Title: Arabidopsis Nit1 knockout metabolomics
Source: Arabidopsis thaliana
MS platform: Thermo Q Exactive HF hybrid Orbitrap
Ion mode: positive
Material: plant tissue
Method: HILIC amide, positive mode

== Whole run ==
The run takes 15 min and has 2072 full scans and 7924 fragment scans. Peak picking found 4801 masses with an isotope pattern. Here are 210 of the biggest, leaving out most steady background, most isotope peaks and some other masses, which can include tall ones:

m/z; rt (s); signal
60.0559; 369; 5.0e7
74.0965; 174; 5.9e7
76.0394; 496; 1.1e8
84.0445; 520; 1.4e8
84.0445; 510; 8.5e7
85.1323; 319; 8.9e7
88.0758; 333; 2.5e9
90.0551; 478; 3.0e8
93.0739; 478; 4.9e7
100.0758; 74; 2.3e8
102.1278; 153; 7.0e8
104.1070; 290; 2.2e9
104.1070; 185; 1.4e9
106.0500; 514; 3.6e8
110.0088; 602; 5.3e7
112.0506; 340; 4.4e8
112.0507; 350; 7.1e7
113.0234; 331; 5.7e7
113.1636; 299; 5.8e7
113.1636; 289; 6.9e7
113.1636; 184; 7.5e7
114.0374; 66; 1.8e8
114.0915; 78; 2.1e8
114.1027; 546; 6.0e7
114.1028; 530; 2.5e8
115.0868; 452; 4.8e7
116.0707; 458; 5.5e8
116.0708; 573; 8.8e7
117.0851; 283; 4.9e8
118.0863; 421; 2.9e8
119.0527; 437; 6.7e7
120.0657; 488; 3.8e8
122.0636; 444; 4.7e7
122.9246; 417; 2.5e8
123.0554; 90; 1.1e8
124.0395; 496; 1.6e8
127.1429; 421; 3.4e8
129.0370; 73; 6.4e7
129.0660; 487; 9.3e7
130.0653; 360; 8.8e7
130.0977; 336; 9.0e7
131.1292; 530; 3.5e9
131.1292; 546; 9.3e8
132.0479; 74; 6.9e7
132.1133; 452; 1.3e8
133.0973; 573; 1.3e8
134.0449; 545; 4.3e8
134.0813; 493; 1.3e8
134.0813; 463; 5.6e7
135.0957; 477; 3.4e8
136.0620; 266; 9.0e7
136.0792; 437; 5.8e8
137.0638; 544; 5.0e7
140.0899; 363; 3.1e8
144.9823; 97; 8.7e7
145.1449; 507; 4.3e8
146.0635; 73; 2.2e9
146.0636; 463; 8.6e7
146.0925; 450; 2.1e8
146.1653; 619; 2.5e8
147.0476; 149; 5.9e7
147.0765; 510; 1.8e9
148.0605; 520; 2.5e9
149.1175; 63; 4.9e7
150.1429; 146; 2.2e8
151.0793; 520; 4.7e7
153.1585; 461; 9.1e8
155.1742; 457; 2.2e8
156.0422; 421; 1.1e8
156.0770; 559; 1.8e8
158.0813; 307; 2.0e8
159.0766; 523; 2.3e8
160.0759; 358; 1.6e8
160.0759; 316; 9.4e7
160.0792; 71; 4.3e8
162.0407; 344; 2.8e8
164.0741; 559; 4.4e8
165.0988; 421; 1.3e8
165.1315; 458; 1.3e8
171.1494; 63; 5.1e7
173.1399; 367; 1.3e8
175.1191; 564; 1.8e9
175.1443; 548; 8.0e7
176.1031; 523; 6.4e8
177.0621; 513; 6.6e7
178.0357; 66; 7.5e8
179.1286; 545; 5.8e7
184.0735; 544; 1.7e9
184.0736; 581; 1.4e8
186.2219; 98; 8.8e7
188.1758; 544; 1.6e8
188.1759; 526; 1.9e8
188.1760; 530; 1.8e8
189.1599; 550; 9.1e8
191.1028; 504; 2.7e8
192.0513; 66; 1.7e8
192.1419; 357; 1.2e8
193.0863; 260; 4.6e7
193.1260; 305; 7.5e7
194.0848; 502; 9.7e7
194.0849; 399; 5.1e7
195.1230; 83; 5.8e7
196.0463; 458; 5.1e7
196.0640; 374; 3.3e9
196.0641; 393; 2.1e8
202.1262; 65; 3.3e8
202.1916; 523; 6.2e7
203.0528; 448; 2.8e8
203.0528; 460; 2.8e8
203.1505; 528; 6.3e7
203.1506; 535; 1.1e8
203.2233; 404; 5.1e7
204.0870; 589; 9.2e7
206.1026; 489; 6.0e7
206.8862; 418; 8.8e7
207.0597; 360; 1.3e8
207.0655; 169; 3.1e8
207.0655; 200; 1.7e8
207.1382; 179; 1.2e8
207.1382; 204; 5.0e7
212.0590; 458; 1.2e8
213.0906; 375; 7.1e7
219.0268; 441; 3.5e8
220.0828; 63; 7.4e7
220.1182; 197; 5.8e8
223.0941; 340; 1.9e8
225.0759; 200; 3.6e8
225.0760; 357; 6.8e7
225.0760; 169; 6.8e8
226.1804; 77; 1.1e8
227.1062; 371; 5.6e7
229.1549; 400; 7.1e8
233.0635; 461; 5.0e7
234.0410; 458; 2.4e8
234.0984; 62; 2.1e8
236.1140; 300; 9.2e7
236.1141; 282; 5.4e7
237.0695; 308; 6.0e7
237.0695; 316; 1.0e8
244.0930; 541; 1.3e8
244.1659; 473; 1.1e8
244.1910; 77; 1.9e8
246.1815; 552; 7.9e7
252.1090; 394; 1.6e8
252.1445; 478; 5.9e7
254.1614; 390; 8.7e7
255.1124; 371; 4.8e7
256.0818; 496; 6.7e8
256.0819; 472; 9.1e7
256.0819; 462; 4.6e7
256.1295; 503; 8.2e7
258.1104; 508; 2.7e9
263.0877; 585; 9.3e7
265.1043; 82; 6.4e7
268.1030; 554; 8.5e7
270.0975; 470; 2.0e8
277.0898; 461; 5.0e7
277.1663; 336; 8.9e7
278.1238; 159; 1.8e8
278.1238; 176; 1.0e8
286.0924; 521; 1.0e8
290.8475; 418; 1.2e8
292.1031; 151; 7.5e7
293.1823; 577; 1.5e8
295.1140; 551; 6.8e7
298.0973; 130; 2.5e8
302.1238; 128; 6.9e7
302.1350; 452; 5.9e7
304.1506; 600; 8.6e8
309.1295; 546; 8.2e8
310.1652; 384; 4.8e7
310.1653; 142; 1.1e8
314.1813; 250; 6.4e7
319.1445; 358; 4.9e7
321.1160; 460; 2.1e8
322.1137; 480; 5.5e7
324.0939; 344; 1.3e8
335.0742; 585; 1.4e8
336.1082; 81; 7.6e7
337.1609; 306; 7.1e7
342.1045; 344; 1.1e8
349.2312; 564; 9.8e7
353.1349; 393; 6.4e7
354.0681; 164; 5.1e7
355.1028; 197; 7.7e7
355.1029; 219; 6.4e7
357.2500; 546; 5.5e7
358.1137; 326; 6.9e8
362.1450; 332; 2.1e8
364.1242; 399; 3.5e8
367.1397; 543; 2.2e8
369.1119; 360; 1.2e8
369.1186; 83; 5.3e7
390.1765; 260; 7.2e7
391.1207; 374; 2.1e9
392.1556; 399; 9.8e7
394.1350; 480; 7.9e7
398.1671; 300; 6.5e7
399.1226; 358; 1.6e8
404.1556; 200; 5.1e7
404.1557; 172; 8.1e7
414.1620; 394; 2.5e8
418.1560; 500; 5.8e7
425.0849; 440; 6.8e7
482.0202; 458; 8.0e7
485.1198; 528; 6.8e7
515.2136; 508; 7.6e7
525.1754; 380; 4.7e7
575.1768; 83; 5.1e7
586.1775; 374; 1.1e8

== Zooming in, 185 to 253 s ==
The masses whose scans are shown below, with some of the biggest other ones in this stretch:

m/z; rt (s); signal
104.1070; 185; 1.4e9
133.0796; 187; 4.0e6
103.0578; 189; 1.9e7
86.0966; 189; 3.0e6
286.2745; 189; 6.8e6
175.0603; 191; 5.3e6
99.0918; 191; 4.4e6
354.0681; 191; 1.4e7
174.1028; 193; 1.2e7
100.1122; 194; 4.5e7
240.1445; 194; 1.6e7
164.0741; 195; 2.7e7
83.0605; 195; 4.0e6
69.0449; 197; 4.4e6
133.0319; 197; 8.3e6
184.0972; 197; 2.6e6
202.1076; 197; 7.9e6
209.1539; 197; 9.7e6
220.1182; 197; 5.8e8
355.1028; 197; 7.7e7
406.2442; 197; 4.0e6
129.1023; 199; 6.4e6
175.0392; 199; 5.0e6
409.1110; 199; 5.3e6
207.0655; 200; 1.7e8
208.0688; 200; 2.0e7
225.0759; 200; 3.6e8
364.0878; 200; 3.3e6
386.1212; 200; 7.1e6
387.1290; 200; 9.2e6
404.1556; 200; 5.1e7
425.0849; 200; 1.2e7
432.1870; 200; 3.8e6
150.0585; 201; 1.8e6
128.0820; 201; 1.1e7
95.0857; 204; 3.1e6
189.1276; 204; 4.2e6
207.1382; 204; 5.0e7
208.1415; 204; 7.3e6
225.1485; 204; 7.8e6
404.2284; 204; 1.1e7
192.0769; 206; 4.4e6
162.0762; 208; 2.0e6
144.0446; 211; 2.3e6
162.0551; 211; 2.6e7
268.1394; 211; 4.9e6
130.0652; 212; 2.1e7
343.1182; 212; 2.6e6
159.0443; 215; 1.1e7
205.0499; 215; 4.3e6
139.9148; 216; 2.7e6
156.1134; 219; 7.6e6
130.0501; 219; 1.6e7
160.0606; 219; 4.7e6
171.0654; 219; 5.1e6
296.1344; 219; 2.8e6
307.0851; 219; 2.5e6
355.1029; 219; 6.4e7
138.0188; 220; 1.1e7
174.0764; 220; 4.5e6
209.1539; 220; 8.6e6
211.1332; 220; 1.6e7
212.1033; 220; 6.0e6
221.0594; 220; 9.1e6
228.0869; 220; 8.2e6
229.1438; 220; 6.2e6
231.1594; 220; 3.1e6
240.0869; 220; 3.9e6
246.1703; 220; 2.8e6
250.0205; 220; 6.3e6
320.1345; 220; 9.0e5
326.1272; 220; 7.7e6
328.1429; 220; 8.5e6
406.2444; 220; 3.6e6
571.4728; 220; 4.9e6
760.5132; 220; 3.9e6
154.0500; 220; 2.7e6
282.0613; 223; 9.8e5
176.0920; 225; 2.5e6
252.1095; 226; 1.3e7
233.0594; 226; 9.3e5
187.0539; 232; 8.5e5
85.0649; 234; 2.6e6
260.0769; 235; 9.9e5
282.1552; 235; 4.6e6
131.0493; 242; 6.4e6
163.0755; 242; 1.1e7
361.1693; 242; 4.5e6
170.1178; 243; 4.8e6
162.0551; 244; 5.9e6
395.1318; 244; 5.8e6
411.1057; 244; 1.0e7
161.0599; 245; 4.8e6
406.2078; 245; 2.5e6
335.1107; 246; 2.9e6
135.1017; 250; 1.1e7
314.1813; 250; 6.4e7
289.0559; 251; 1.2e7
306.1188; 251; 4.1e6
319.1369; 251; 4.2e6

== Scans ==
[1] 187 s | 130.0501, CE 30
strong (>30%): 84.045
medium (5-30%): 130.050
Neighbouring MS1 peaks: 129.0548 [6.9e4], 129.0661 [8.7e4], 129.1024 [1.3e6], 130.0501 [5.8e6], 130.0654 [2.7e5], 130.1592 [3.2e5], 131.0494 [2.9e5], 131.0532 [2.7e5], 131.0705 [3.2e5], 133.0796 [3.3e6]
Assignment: Ion C5H8NO3+, likely [M+H]+ of C5H7NO3; structure open. Estimated probability 0.75.
Structure candidates for C5H7NO3 [M+H]+, most likely first:
0.15 Pyroglutamic acid, O=C1CCC(C(=O)O)N1
0.05 2-methylidene-1,3-oxazolidine-4-carboxylic acid, C=C1NC(C(=O)O)CO1
0.03 6-oxa-1-azabicyclo[3.1.0]hexane-2-carboxylic acid, O=C(O)C1CCC2ON21
0.77 other
Fragment ions:
84.045 = C4H6NO+ loss of CH2O2
130.050 = precursor

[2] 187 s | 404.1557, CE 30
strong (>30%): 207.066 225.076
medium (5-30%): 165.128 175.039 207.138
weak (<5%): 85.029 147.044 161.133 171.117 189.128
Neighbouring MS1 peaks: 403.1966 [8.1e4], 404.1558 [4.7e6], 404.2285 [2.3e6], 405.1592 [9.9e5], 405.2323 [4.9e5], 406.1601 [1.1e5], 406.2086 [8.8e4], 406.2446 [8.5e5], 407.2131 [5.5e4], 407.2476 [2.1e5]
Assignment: [M+NH4]+ of C17H22O10; a weak lead is Sinapic acid O-glucoside, COc1cc(C=CC(=O)O)cc(OC)c1OC1OC(CO)C(O)C(O)C1O or something close to it. Estimated probability 0.52.
Structure candidates for C17H22O10 [M+NH4]+, most likely first:
0.38 Sinapic acid O-glucoside, COc1cc(C=CC(=O)O)cc(OC)c1OC1OC(CO)C(O)C(O)C1O
0.38 Sinapoylhexoside, COc1cc(C=CC(=O)OC2OC(CO)C(O)C(O)C2O)cc(OC)c1O
0.24 other
Fragment ions:
165.128 = C11H17O+
175.039 = C10H7O3+
189.128 = C13H17O+
207.066 = C11H11O4+
207.138 = C13H19O2+
225.076 = C11H13O5+

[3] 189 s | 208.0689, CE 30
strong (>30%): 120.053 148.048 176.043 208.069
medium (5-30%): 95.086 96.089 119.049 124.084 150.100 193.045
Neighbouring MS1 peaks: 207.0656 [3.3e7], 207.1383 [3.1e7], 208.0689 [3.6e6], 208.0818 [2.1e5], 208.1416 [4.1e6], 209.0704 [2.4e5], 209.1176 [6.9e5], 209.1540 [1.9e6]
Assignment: Ion formula C11H11O4+; adduct and structure open. The selected precursor is its M+1 isotope peak. The spectrum may be mixed.

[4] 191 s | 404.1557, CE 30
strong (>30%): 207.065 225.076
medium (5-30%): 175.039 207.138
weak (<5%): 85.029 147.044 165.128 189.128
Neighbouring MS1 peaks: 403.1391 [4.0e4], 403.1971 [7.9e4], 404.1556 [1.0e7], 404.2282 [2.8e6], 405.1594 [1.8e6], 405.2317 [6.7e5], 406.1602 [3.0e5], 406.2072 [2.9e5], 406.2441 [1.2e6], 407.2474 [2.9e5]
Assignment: [M+NH4]+ of C17H22O10; a weak lead is Sinapic acid O-glucoside, COc1cc(C=CC(=O)O)cc(OC)c1OC1OC(CO)C(O)C(O)C1O or something close to it. Estimated probability 0.52.
Structure candidates for C17H22O10 [M+NH4]+, most likely first:
0.38 Sinapic acid O-glucoside, COc1cc(C=CC(=O)O)cc(OC)c1OC1OC(CO)C(O)C(O)C1O
0.38 Sinapoylhexoside, COc1cc(C=CC(=O)OC2OC(CO)C(O)C(O)C2O)cc(OC)c1O
0.24 other
Fragment ions:
175.039 = C10H7O3+
207.065 = C11H11O4+
207.138 = C13H19O2+
225.076 = C11H13O5+

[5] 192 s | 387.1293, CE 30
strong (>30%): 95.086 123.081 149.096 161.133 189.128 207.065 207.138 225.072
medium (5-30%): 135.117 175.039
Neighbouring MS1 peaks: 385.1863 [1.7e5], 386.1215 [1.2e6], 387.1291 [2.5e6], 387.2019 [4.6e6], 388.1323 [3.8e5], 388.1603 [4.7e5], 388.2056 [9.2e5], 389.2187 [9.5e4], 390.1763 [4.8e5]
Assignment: Comes out with scan 2, and together they fit one molecule, C17H22O10, as [M+NH4]+ there and [M+H]+ here. From this scan alone: [M+H]+ of C17H22O10; a weak lead is Sinapoylhexoside, COc1cc(C=CC(=O)OC2OC(CO)C(O)C(O)C2O)cc(OC)c1O or something close to it. Estimated probability 0.57. The spectrum may be mixed.
Fragment ions:
95.086 = C7H11+
123.081 = C8H11O+
135.117 = C10H15+
149.096 = C10H13O+
161.133 = C12H17+
175.039 = C10H7O3+
189.128 = C13H17O+
207.065 = C11H11O4+
207.138 = C13H19O2+

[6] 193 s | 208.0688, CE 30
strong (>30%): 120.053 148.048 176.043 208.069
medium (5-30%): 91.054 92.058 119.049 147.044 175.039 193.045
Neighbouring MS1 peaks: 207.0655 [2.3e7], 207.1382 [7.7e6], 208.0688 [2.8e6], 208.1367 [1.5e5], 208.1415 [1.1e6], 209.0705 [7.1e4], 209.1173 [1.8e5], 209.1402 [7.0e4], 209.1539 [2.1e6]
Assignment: Ion formula C11H11O4+; adduct and structure open. The selected precursor is its M+1 isotope peak.

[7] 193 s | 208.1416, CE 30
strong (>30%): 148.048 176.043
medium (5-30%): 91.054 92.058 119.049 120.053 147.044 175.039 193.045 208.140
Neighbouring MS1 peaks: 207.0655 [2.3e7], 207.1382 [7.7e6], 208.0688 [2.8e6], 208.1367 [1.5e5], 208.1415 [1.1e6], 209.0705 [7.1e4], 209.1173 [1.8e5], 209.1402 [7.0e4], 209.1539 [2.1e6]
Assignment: Ion formula C13H19O2+; adduct and structure open. The selected precursor is its M+1 isotope peak. The spectrum may be mixed.

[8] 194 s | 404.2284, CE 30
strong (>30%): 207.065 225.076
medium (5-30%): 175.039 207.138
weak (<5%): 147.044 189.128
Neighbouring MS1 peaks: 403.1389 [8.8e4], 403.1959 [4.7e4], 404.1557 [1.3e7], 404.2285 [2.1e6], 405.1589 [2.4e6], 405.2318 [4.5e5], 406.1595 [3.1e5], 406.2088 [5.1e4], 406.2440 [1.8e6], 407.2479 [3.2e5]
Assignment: Ion C19H34NO8+, likely [M+NH4]+ of C19H30O8; structure open. Estimated probability 0.86. The spectrum may be mixed.
Fragment ions:
175.039 = C10H7O3+
207.065 = C11H11O4+
207.138 = C13H19O2+

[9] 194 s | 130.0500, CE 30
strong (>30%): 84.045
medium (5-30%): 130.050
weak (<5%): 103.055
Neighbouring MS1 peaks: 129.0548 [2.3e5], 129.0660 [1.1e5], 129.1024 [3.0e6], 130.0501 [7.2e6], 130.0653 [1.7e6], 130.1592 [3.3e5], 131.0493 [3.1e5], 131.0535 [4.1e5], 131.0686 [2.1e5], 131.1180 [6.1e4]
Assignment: Ion C5H8NO3+, likely [M+H]+ of C5H7NO3; structure open. Estimated probability 0.78.
Structure candidates for C5H7NO3 [M+H]+, most likely first:
0.41 Pyroglutamic acid, O=C1CCC(C(=O)O)N1
0.05 2-methylidene-1,3-oxazolidine-4-carboxylic acid, C=C1NC(C(=O)O)CO1
0.04 (3-methyl-4-oxoazetidin-2-yl) formate, CC1C(=O)NC1OC=O
0.50 other
Fragment ions:
84.045 = C4H6NO+ loss of CH2O2
130.050 = precursor

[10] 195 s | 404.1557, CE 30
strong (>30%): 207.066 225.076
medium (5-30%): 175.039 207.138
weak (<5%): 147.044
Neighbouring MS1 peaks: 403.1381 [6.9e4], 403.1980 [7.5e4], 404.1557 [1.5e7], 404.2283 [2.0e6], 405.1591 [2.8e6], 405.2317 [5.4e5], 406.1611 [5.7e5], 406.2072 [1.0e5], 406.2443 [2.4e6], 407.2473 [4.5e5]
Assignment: [M+NH4]+ of C17H22O10; a weak lead is Sinapic acid O-glucoside, COc1cc(C=CC(=O)O)cc(OC)c1OC1OC(CO)C(O)C(O)C1O or something close to it. Estimated probability 0.52.
Structure candidates for C17H22O10 [M+NH4]+, most likely first:
0.38 Sinapic acid O-glucoside, COc1cc(C=CC(=O)O)cc(OC)c1OC1OC(CO)C(O)C(O)C1O
0.38 Sinapoylhexoside, COc1cc(C=CC(=O)OC2OC(CO)C(O)C(O)C2O)cc(OC)c1O
0.24 other
Fragment ions:
175.039 = C10H7O3+
207.066 = C11H11O4+
207.138 = C13H19O2+
225.076 = C11H13O5+

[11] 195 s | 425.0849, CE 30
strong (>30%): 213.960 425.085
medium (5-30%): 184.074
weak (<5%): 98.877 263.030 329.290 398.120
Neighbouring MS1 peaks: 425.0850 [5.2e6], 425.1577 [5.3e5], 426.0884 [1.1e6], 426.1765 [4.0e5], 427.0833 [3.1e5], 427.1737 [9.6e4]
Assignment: Elutes with scan 2, and the two masses fit one molecule, C17H22O10, as [M+NH4]+ there and [M+K]+ here. That would make the ion C17H22KO10+.

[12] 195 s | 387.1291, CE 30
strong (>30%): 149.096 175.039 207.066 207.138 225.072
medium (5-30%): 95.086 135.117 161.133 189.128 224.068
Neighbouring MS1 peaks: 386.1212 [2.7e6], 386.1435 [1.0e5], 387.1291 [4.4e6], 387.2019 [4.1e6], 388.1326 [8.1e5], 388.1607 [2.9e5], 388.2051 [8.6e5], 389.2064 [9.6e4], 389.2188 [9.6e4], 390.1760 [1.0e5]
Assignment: Comes out with scan 2, and the two masses fit one molecule, C17H22O10, as [M+NH4]+ there and [M+H]+ here. From this scan alone: [M+H]+ of C17H22O10; a weak lead is Sinapoylhexoside, COc1cc(C=CC(=O)OC2OC(CO)C(O)C(O)C2O)cc(OC)c1O or something close to it. Estimated probability 0.65.
Structure candidates for C17H22O10 [M+H]+, most likely first:
0.24 Sinapoylhexoside, COc1cc(C=CC(=O)OC2OC(CO)C(O)C(O)C2O)cc(OC)c1O
0.05 Sinapic acid O-glucoside, COc1cc(C=CC(=O)O)cc(OC)c1OC1OC(CO)C(O)C(O)C1O
0.71 other
Fragment ions:
95.086 = C7H11+
135.117 = C10H15+
149.096 = C10H13O+
161.133 = C12H17+
175.039 = C10H7O3+
189.128 = C13H17O+
207.066 = C11H11O4+
207.138 = C13H19O2+
224.068 = C11H12O5+•

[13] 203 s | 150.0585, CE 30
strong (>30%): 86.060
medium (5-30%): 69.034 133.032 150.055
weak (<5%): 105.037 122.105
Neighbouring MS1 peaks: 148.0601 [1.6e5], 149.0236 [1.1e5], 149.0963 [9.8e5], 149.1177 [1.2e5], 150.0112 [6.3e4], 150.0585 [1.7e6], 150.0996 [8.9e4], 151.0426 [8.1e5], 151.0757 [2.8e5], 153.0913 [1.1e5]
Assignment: Ion C5H12NO2S+, likely [M+H]+ of C5H11NO2S; structure open. Estimated probability 0.96.
Structure candidates for C5H11NO2S [M+H]+, most likely first:
0.11 4-methylsulfinylbutanamide, CS(=O)CCCC(N)=O
0.89 other
Fragment ions:
69.034 = C4H5O+
86.060 = C4H8NO+ loss of CH4OS
133.032 = C5H9O2S+ loss of NH3

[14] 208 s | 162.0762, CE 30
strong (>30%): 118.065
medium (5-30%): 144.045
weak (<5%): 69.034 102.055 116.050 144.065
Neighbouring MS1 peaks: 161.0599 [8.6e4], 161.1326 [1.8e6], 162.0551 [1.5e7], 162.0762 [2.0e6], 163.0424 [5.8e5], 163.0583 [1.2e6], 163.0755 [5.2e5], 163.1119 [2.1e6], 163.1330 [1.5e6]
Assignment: Ion formula probably C6H12NO4+. Much of the strong signal is not assigned to this ion. The spectrum may be mixed.

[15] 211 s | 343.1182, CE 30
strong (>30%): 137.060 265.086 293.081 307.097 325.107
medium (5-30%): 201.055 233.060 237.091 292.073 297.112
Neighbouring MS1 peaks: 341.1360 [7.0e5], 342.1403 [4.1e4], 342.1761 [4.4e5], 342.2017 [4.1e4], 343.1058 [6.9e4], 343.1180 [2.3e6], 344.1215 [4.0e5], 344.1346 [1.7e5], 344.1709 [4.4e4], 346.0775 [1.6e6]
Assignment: Ion formula C19H19O6+; adduct and structure open. Estimated probability 1.00.
Fragment ions:
137.060 = C8H9O2+
201.055 = C12H9O3+
233.060 = C16H9O2+
237.091 = C16H13O2+
265.086 = C17H13O3+ loss of C2H6O3
292.073 = C18H12O4+•
293.081 = C18H13O4+
297.112 = C18H17O4+ loss of CH2O2
307.097 = C19H15O4+ loss of 2 H2O
325.107 = C19H17O5+ loss of H2O

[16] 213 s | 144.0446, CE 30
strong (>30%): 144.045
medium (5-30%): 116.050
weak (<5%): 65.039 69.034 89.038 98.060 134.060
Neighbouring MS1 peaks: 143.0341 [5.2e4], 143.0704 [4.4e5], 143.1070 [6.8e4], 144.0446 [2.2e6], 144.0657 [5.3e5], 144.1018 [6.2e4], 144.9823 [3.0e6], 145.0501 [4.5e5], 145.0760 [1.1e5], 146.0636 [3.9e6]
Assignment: Ion formula C9H6NO+; adduct and structure open. Estimated probability 1.00.
Fragment ions:
89.038 = C7H5+ loss of C2HNO
116.050 = C8H6N+ loss of CO
144.045 = precursor

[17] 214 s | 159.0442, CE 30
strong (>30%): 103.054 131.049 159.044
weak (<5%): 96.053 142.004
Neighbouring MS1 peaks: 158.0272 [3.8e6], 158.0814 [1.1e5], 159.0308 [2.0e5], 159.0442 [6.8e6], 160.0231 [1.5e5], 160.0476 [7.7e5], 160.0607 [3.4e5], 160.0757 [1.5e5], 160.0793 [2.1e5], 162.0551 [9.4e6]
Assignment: Ion formula C10H7O2+; adduct and structure open. May be an in-source fragment. Estimated probability 1.00.
Fragment ions:
103.054 = C8H7+ loss of C2O2
131.049 = C9H7O+ loss of CO
159.044 = precursor

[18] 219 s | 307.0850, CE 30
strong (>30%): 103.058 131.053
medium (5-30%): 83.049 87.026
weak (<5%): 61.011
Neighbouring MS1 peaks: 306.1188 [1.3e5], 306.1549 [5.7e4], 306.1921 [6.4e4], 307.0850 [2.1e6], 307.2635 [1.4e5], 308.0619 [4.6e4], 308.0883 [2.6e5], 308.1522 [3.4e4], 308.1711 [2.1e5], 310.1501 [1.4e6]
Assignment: Ion formula probably C12H19O7S+. Estimated probability 0.65.
Fragment ions:
83.049 = C5H7O+
87.026 = C4H7S+
103.058 = C5H11S+
131.053 = C6H11OS+

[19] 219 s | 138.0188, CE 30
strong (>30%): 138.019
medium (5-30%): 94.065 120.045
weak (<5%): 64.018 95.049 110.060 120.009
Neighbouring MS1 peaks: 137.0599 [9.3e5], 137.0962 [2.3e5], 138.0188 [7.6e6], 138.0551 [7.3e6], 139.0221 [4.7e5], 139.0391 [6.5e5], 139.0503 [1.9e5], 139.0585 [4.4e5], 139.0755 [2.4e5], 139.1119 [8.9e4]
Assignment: Not annotated.

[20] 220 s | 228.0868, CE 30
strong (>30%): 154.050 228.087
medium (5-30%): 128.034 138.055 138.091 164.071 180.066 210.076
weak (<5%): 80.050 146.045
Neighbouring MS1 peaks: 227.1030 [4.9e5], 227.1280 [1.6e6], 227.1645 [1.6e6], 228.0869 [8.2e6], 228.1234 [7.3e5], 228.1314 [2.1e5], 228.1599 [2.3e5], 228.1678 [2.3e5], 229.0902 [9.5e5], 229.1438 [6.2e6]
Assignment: Ion formula C10H14NO5+; adduct and structure open. Estimated probability 0.99.
Fragment ions:
80.050 = C5H6N+
128.034 = C5H6NO3+
138.055 = C7H8NO2+ loss of C3H6O3
138.091 = C8H12NO+ loss of C2H2O4
154.050 = C7H8NO3+ loss of C3H6O2
164.071 = C9H10NO2+ loss of CH2O2 + H2O
180.066 = C9H10NO3+ loss of CH4O2
210.076 = C10H12NO4+ loss of H2O
228.087 = precursor

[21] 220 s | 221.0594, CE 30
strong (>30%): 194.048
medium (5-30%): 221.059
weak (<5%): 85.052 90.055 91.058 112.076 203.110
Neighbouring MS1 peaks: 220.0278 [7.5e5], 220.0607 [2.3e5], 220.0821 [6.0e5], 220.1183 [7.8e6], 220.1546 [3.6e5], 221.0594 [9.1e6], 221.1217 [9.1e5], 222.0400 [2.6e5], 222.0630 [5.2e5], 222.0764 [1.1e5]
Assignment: Ion C7H13N2O4S+, likely [M+H]+ of C7H12N2O4S; structure open. Estimated probability 0.98.
Structure candidates for C7H12N2O4S [M+H]+, most likely first:
0.16 N#CC1COCCN1CCS(=O)(=O)O (in silico)
0.84 other
Fragment ions:
90.055 = C3H8NO2+
194.048 = C6H12NO4S+ loss of HCN
221.059 = precursor

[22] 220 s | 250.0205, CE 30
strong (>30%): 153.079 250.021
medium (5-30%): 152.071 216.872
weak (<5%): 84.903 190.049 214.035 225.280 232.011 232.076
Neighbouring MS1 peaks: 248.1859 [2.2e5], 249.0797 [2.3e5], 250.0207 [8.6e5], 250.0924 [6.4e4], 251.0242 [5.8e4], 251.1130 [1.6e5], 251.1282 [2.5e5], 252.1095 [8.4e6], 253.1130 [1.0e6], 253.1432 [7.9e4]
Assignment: Ranked ion formulas (unconfirmed): C8H12NO4S2+ 0.32.

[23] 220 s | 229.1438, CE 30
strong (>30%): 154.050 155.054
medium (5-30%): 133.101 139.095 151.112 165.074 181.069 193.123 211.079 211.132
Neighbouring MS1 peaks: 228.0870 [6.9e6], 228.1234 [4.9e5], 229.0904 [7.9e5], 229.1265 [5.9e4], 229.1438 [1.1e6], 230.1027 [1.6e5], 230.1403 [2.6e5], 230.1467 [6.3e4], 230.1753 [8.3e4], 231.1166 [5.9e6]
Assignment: Ion formula probably C12H21O4+.

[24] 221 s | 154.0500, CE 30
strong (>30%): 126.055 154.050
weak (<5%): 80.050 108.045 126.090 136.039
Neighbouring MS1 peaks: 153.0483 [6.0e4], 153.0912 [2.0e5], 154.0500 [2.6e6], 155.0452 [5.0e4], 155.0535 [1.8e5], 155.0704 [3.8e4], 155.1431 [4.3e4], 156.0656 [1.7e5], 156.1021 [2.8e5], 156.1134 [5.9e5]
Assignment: Ion formula C7H8NO3+; adduct and structure open. Estimated probability 1.00.
Fragment ions:
80.050 = C5H6N+ loss of C2H2O3
126.055 = C6H8NO2+ loss of CO
136.039 = C7H6NO2+ loss of H2O
154.050 = precursor

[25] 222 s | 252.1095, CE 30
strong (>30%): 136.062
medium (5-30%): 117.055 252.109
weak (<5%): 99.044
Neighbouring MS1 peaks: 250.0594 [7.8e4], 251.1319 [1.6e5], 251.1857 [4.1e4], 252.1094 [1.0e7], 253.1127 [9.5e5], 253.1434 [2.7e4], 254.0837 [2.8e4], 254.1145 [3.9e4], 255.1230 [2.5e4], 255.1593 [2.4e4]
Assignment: [M+H]+ of C10H13N5O3; best candidate, uncertain: Deoxyadenosine, Nc1ncnc2c1ncn2C1CC(O)C(CO)O1. Estimated probability 0.56.
Structure candidates for C10H13N5O3 [M+H]+, most likely first:
0.56 Deoxyadenosine, Nc1ncnc2c1ncn2C1CC(O)C(CO)O1
0.05 5'-deoxyadenosine, CC1OC(n2cnc3c(N)ncnc32)C(O)C1O
0.39 other
Fragment ions:
117.055 = C5H9O3+
136.062 = C5H6N5+
252.109 = precursor

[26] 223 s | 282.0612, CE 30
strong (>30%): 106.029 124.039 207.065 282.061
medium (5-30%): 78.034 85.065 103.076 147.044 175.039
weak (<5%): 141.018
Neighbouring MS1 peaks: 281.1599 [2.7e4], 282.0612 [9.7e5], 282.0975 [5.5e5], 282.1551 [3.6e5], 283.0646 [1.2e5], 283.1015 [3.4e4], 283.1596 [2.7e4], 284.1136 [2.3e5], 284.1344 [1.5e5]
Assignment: Ion formula probably C12H12NO7+. Estimated probability 0.82.
Structure candidates for C12H11NO7 [M+H]+, most likely first:
0.17 O=C1OC(C(O)COC(=O)c2cccnc2)C(O)=C1O
0.14 O=C1OC(C(O)CO)C(OC(=O)c2cccnc2)=C1O
0.69 other
Fragment ions:
78.034 = C5H4N+
106.029 = C6H4NO+
124.039 = C6H6NO2+
147.044 = C9H7O2+
175.039 = C10H7O3+
207.065 = C11H11O4+ loss of CHNO3
282.061 = precursor

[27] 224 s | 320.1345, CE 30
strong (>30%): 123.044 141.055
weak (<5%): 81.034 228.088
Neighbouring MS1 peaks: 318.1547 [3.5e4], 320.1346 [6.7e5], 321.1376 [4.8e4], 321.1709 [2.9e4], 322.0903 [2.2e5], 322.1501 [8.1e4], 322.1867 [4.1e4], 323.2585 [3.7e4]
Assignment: Ion C13H22NO8+, likely [M+NH4]+ of C13H18O8; structure open. Estimated probability 0.96.
Structure candidates for C13H18O8 [M+NH4]+, most likely first:
0.48 [(1R,2R,3R,4R)-2,3,4-triacetyloxycyclopentyl] acetate, CC(=O)OC1CC(OC(C)=O)C(OC(C)=O)C1OC(C)=O
0.08 (5-acetyl-4,6-diacetyloxyoxan-3-yl) acetate, CC(=O)OC1COC(OC(C)=O)C(C(C)=O)C1OC(C)=O
0.05 CC(=O)CC1OC(OC(C)=O)C(OC(C)=O)C1OC(C)=O
0.04 CC(=O)OCC(OC(C)=O)C(OC(C)=O)C1CCC(=O)O1
0.35 other
Fragment ions:
123.044 = C7H7O2+
141.055 = C7H9O3+

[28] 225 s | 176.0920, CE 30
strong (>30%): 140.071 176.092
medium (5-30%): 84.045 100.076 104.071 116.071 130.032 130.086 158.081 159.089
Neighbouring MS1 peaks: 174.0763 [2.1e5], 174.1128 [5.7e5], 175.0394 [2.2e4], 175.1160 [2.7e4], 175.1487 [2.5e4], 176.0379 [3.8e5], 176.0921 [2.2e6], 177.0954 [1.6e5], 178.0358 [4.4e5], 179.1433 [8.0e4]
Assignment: Ion C7H14NO4+, likely [M+H]+ of C7H13NO4; structure open. Estimated probability 0.83.
Fragment ions:
84.045 = C4H6NO+ loss of C3H8O3
100.076 = C5H10NO+ loss of C2H4O3
104.071 = C4H10NO2+ loss of C3H4O2
116.071 = C5H10NO2+ loss of C2H4O2
130.086 = C6H12NO2+ loss of CH2O2
140.071 = C7H10NO2+ loss of 2 H2O
158.081 = C7H12NO3+ loss of H2O
176.092 = precursor

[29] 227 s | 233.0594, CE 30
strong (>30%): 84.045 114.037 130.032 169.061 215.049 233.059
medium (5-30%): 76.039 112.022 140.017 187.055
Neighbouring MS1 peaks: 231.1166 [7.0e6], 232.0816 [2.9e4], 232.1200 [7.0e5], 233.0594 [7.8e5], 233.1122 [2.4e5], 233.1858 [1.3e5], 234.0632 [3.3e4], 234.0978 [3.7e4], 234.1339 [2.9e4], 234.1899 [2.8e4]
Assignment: Ion formula C8H13N2O4S+; adduct and structure open. Estimated probability 0.99.
Fragment ions:
76.039 = C2H6NO2+
84.045 = C4H6NO+
112.022 = C5H6NS+
114.037 = C5H8NS+
130.032 = C5H8NOS+
140.017 = C6H6NOS+ loss of C2H7NO3
169.061 = C7H9N2O3+ loss of CH4OS
187.055 = C7H11N2O2S+ loss of CH2O2
215.049 = C8H11N2O3S+ loss of H2O
233.059 = precursor

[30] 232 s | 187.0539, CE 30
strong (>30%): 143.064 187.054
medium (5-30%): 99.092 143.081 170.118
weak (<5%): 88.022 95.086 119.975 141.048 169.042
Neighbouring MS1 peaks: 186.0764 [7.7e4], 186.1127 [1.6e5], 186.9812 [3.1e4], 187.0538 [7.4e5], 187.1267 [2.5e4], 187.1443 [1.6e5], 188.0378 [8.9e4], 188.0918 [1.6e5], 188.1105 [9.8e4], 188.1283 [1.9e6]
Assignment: Ion C7H11N2O2S+, likely [M+H]+ of C7H10N2O2S; structure open. Estimated probability 0.92.
Fragment ions:
88.022 = C3H6NS+ loss of C4H5NO2
95.086 = C7H11+ loss of N2O2S
99.092 = C5H11N2+ loss of C2O2S
141.048 = C6H9N2S+ loss of CH2O2
143.064 = C6H11N2S+ loss of CO2
143.081 = C6H11N2O2+ loss of CS
187.054 = precursor

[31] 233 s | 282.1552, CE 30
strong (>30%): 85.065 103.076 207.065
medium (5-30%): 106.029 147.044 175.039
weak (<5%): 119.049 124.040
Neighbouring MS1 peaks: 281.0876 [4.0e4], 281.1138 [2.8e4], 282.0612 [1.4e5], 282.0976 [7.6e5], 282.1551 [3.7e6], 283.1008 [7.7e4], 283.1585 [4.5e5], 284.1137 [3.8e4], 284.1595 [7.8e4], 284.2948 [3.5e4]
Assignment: Ion C11H24NO7+, likely [M+NH4]+ of C11H20O7; structure open. Estimated probability 0.99.
Fragment ions:
85.065 = C5H9O+
103.076 = C5H11O2+
147.044 = C9H7O2+

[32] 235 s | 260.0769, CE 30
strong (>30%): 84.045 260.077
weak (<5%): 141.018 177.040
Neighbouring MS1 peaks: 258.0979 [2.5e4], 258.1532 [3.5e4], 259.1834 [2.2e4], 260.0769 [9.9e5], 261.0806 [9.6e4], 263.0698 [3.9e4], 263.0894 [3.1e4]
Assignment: Ion formula C10H14NO7+; adduct and structure open. Estimated probability 0.97.
Fragment ions:
84.045 = C4H6NO+
260.077 = precursor

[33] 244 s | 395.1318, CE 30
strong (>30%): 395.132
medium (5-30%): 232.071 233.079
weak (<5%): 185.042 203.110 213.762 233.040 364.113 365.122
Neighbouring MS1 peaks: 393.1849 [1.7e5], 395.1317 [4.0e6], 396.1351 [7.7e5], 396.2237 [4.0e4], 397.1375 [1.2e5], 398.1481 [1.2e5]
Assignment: [M+Na]+ of Syringin (C17H24O9); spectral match. COc1cc(C=CCO)cc(OC)c1OC1OC(CO)C(O)C(O)C1O No standard was run, so an isomer is possible.
Fragment ions:
185.042 = C6H10NaO5+
232.071 = C11H13NaO4+•
233.079 = C11H14NaO4+
364.113 = C16H21NaO8+•
395.132 = precursor

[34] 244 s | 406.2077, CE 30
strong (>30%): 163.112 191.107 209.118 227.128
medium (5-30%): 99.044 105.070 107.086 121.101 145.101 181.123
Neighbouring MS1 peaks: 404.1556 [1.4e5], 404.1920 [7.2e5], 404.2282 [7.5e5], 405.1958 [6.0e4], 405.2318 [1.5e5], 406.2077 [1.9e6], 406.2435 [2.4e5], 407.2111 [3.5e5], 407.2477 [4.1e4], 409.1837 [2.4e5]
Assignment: Ion C18H32NO9+, likely [M+NH4]+ of C18H28O9; structure open. Estimated probability 0.99.
Structure candidates for C18H28O9 [M+NH4]+, most likely first:
0.06 12:4+3O fatty acyl hexoside, O=C(O)CC1CCC(=O)C1CC=CCCOC1OC(CO)C(O)C(O)C1O
0.05 CC=CC(CC1C(=O)CCC1CC(=O)O)OC1OC(CO)C(O)C(O)C1O
0.89 other
Fragment ions:
99.044 = C5H7O2+
105.070 = C8H9+
107.086 = C8H11+
121.101 = C9H13+
145.101 = C11H13+
163.112 = C11H15O+
181.123 = C11H17O2+
191.107 = C12H15O2+
209.118 = C12H17O3+
227.128 = C12H19O4+

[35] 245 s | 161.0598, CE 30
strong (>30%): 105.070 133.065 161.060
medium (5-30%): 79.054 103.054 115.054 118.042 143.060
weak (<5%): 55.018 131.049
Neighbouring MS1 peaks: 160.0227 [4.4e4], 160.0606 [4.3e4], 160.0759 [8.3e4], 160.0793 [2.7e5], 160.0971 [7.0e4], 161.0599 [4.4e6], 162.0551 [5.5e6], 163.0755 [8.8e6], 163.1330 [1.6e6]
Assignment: Ion formula C10H9O2+; adduct and structure open. Estimated probability 1.00.
Fragment ions:
79.054 = C6H7+ loss of C4H2O2
103.054 = C8H7+ loss of C2H2O2
105.070 = C8H9+ loss of C2O2
115.054 = C9H7+ loss of CH2O2
133.065 = C9H9O+ loss of CO
161.060 = precursor

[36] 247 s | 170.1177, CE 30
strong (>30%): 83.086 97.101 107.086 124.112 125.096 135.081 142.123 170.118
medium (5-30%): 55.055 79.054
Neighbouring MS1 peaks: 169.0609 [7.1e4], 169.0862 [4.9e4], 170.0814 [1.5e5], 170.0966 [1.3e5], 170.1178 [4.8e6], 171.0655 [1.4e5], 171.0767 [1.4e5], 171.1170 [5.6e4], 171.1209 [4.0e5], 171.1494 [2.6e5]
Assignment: Ion formula C9H16NO2+; adduct and structure open. Estimated probability 1.00.
Fragment ions:
55.055 = C4H7+
79.054 = C6H7+ loss of C3H9NO2
83.086 = C6H11+ loss of C3H5NO2
97.101 = C7H13+ loss of C2H3NO2
107.086 = C8H11+ loss of CH5NO2
124.112 = C8H14N+ loss of CH2O2
125.096 = C8H13O+ loss of CH3NO
135.081 = C9H11O+ loss of H2O + NH3
142.123 = C8H16NO+ loss of CO
170.118 = precursor

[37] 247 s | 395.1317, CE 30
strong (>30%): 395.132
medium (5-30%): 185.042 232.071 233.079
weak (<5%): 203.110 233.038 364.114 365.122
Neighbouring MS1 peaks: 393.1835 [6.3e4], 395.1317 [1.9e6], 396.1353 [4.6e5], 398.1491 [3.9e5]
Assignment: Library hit: Syringin; C17H24O9; [M+Na]+; COc1cc(C=CCO)cc(OC)c1OC1OC(CO)C(O)C(O)C1O. Isomers are not excluded.
Fragment ions:
185.042 = C6H10NaO5+
232.071 = C11H13NaO4+•
233.079 = C11H14NaO4+
364.114 = C16H21NaO8+•
395.132 = precursor

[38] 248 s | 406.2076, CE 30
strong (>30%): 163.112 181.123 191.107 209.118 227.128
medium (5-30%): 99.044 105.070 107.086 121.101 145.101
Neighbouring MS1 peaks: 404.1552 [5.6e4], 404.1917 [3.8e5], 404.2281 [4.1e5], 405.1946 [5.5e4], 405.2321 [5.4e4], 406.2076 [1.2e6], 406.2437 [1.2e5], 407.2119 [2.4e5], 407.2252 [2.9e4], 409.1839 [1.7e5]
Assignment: Level 3: related to the [M+NH4]+ ion of Deoxyloganic acid (Not validated), CC1CCC2C(C(=O)O)=COC(OC3OC(CO)C(O)C(O)C3O)C12, with +C2H4 (+28.0313 Da). Formula C18H28O9, [M+NH4]+. The scaffold is a hypothesis.
Fragment ions:
99.044 = C5H7O2+
105.070 = C8H9+
107.086 = C8H11+
121.101 = C9H13+
145.101 = C11H13+
163.112 = C11H15O+
181.123 = C11H17O2+
191.107 = C12H15O2+
209.118 = C12H17O3+
227.128 = C12H19O4+

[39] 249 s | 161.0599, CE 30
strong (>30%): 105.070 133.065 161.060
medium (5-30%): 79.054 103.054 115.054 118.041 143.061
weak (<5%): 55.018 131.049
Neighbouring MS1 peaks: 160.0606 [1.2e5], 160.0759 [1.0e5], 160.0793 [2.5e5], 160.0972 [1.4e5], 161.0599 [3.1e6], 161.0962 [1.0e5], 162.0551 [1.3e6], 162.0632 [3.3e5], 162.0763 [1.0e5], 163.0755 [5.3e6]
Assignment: Ion formula C10H9O2+; adduct and structure open. Estimated probability 1.00.
Fragment ions:
55.018 = C3H3O+
79.054 = C6H7+ loss of C4H2O2
103.054 = C8H7+ loss of C2H2O2
105.070 = C8H9+ loss of C2O2
115.054 = C9H7+ loss of CH2O2
133.065 = C9H9O+ loss of CO
161.060 = precursor

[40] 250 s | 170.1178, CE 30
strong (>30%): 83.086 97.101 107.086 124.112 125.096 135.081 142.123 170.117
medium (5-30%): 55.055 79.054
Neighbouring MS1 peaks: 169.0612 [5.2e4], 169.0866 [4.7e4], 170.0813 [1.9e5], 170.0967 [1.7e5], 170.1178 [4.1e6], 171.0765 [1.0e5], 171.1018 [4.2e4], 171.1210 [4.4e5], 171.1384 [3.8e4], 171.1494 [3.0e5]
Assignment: Ion formula C9H16NO2+; adduct and structure open. Estimated probability 1.00.
Fragment ions:
55.055 = C4H7+
79.054 = C6H7+ loss of C3H9NO2
83.086 = C6H11+ loss of C3H5NO2
97.101 = C7H13+ loss of C2H3NO2
107.086 = C8H11+ loss of CH5NO2
124.112 = C8H14N+ loss of CH2O2
125.096 = C8H13O+ loss of CH3NO
135.081 = C9H11O+ loss of H2O + NH3
142.123 = C8H16NO+ loss of CO
170.117 = precursor

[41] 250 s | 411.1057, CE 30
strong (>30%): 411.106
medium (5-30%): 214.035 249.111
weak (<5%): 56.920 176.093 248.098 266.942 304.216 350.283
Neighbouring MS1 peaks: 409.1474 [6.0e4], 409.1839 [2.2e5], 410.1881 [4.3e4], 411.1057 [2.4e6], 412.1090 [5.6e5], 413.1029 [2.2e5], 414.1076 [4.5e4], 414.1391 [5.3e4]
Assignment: Elutes with scan 33, and together they fit one molecule, C17H24O9, as [M+Na]+ there and [M+K]+ here. Going by this scan only: Ion formula probably C20H20NaO8+. A better scan would help confirm this.

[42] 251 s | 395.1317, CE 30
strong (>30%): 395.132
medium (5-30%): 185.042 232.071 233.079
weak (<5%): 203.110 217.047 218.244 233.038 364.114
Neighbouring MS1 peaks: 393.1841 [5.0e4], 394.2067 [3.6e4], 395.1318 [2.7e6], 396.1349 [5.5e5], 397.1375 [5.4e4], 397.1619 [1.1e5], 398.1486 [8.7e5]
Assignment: Neutral formula C17H24O9 ([M+Na]+); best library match Syringin, SMILES COc1cc(C=CCO)cc(OC)c1OC1OC(CO)C(O)C(O)C1O. No standard was run, so an isomer is possible.
Fragment ions:
185.042 = C6H10NaO5+
217.047 = C10H10NaO4+
232.071 = C11H13NaO4+•
233.079 = C11H14NaO4+
364.114 = C16H21NaO8+•
395.132 = precursor

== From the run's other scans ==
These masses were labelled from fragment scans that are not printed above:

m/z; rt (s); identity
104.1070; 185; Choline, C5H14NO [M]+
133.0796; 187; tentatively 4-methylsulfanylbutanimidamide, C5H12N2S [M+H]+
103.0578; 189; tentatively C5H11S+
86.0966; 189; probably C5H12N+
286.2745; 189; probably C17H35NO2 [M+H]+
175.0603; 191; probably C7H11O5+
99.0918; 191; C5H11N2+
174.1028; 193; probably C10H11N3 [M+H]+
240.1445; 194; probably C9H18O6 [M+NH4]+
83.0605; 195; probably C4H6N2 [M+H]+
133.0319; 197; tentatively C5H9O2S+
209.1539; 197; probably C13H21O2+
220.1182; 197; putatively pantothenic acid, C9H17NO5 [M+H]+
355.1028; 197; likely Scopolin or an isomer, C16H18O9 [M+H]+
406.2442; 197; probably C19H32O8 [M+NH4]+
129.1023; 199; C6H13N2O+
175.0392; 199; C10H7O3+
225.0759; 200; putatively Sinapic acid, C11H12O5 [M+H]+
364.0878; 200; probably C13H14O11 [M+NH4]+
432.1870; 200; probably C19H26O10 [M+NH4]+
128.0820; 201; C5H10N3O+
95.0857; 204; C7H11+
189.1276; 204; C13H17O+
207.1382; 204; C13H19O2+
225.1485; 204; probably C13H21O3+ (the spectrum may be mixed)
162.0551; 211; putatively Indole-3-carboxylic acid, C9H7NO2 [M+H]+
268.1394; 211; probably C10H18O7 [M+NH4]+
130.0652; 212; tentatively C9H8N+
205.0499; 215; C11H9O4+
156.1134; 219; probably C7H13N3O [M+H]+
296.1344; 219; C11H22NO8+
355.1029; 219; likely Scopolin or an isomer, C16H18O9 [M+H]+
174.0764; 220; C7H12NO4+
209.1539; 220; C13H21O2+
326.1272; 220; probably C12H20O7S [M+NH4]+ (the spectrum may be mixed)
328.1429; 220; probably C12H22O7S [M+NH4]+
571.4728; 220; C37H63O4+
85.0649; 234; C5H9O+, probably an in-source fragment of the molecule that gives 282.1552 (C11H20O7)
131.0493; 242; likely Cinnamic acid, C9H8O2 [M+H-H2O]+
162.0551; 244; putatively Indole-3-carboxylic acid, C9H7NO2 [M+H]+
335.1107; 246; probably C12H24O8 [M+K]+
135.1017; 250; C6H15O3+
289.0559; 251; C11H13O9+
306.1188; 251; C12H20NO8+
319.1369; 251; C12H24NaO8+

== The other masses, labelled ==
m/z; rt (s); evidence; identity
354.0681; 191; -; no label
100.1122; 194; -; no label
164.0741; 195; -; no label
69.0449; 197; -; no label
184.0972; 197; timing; probably [M+H-2H2O]+ of the molecule that gives 220.1182 (putatively pantothenic acid)
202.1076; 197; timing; probably [M+H-H2O]+ of the molecule that gives 220.1182 (putatively pantothenic acid)
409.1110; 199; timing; probably [M+Na]+ of the molecule that gives 404.1556 (tentatively Sinapic acid O-glucoside or an isomer)
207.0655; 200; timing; probably [M+H-H2O]+ of the molecule that gives 225.0759 (putatively Sinapic acid)
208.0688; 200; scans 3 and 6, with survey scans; probably an isotope peak of 207.0655
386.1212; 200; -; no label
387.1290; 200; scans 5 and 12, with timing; tentatively Sinapoylhexoside or an isomer, C17H22O10 [M+H]+ (the spectrum may be mixed), though it may just be [M+H]+ of the molecule that gives 404.1556 (tentatively Sinapic acid O-glucoside or an isomer)
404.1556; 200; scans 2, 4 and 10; tentatively Sinapic acid O-glucoside or an isomer, C17H22O10 [M+NH4]+
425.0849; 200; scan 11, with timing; probably [M+K]+ of the molecule that gives 404.1556 (tentatively Sinapic acid O-glucoside or an isomer)
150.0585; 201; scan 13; probably C5H11NO2S [M+H]+
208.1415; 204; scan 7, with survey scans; probably an isotope peak of 207.1382
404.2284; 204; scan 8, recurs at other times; probably C19H30O8 [M+NH4]+ (the spectrum may be mixed) (perhaps background, or a peak's tail)
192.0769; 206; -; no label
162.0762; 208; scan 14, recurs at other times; tentatively C6H12NO4+ (the spectrum may be mixed) (perhaps background, or a peak's tail)
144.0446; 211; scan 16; C9H6NO+
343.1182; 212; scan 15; C19H19O6+
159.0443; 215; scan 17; C10H7O2+
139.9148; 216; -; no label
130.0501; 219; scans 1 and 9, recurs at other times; probably C5H7NO3 [M+H]+ (perhaps background, or a peak's tail)
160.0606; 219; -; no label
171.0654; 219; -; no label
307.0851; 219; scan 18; tentatively C12H19O7S+
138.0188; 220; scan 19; no label
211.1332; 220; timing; probably [M+H-H2O]+ of the molecule that gives 229.1438 (tentatively C12H20O4)
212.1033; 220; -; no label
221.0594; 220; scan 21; probably C7H12N2O4S [M+H]+
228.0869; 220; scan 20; C10H14NO5+
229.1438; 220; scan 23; tentatively C12H21O4+, which with 246.1703 and 211.1332 fits [M+H]+ of C12H20O4
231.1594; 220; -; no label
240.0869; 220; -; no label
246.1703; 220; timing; probably [M+NH4]+ of the molecule that gives 229.1438 (tentatively C12H20O4)
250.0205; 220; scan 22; no label
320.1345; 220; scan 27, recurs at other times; probably C13H18O8 [M+NH4]+ (perhaps background, or a peak's tail)
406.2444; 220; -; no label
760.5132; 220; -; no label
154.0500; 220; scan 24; C7H8NO3+
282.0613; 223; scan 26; tentatively C12H12NO7+
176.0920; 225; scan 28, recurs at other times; probably C7H13NO4 [M+H]+ (perhaps background, or a peak's tail)
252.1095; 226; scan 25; tentatively Deoxyadenosine, C10H13N5O3 [M+H]+
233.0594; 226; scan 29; C8H13N2O4S+
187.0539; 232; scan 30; probably C7H10N2O2S [M+H]+
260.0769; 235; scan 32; C10H14NO7+
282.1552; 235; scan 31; probably C11H20O7 [M+NH4]+
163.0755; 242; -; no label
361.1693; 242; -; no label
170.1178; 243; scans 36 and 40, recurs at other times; C9H16NO2+ (perhaps background, or a peak's tail)
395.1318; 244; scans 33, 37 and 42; putatively Syringin or an isomer, C17H24O9 [M+Na]+
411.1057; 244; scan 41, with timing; tentatively C20H20NaO8+, though it may just be [M+K]+ of the molecule that gives 395.1318 (putatively Syringin or an isomer)
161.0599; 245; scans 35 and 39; C10H9O2+
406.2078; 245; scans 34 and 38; probably C18H28O9 [M+NH4]+
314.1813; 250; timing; probably [M+NH4]+ of the molecule that gives 335.1107 (C12H24O8)

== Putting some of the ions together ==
- At 197 s, 3 masses probably come from one molecule, putatively pantothenic acid (C9H17NO5): 220.1182 [M+H]+, 202.1076 [M+H-H2O]+ and 184.0972 [M+H-2H2O]+.
- At 200 s, 2 masses probably come from one molecule, putatively Sinapic acid (C11H12O5): 225.0759 [M+H]+ and 207.0655 [M+H-H2O]+.
- At 200 s, 3 masses probably come from one molecule, tentatively Sinapic acid O-glucoside or an isomer (C17H22O10): 404.1556 [M+NH4]+, 409.1110 [M+Na]+ and 425.0849 [M+K]+.
- At 220 s, 3 masses probably come from one molecule, C12H20O4: 229.1438 [M+H]+, 246.1703 [M+NH4]+ and 211.1332 [M+H-H2O]+.
- At 235 s, 2 masses probably come from one molecule, C11H20O7: 282.1552 [M+NH4]+ and 85.0649 fragment.
- At 246 s, 2 masses probably come from one molecule, C12H24O8: 335.1107 [M+K]+ and 314.1813 [M+NH4]+.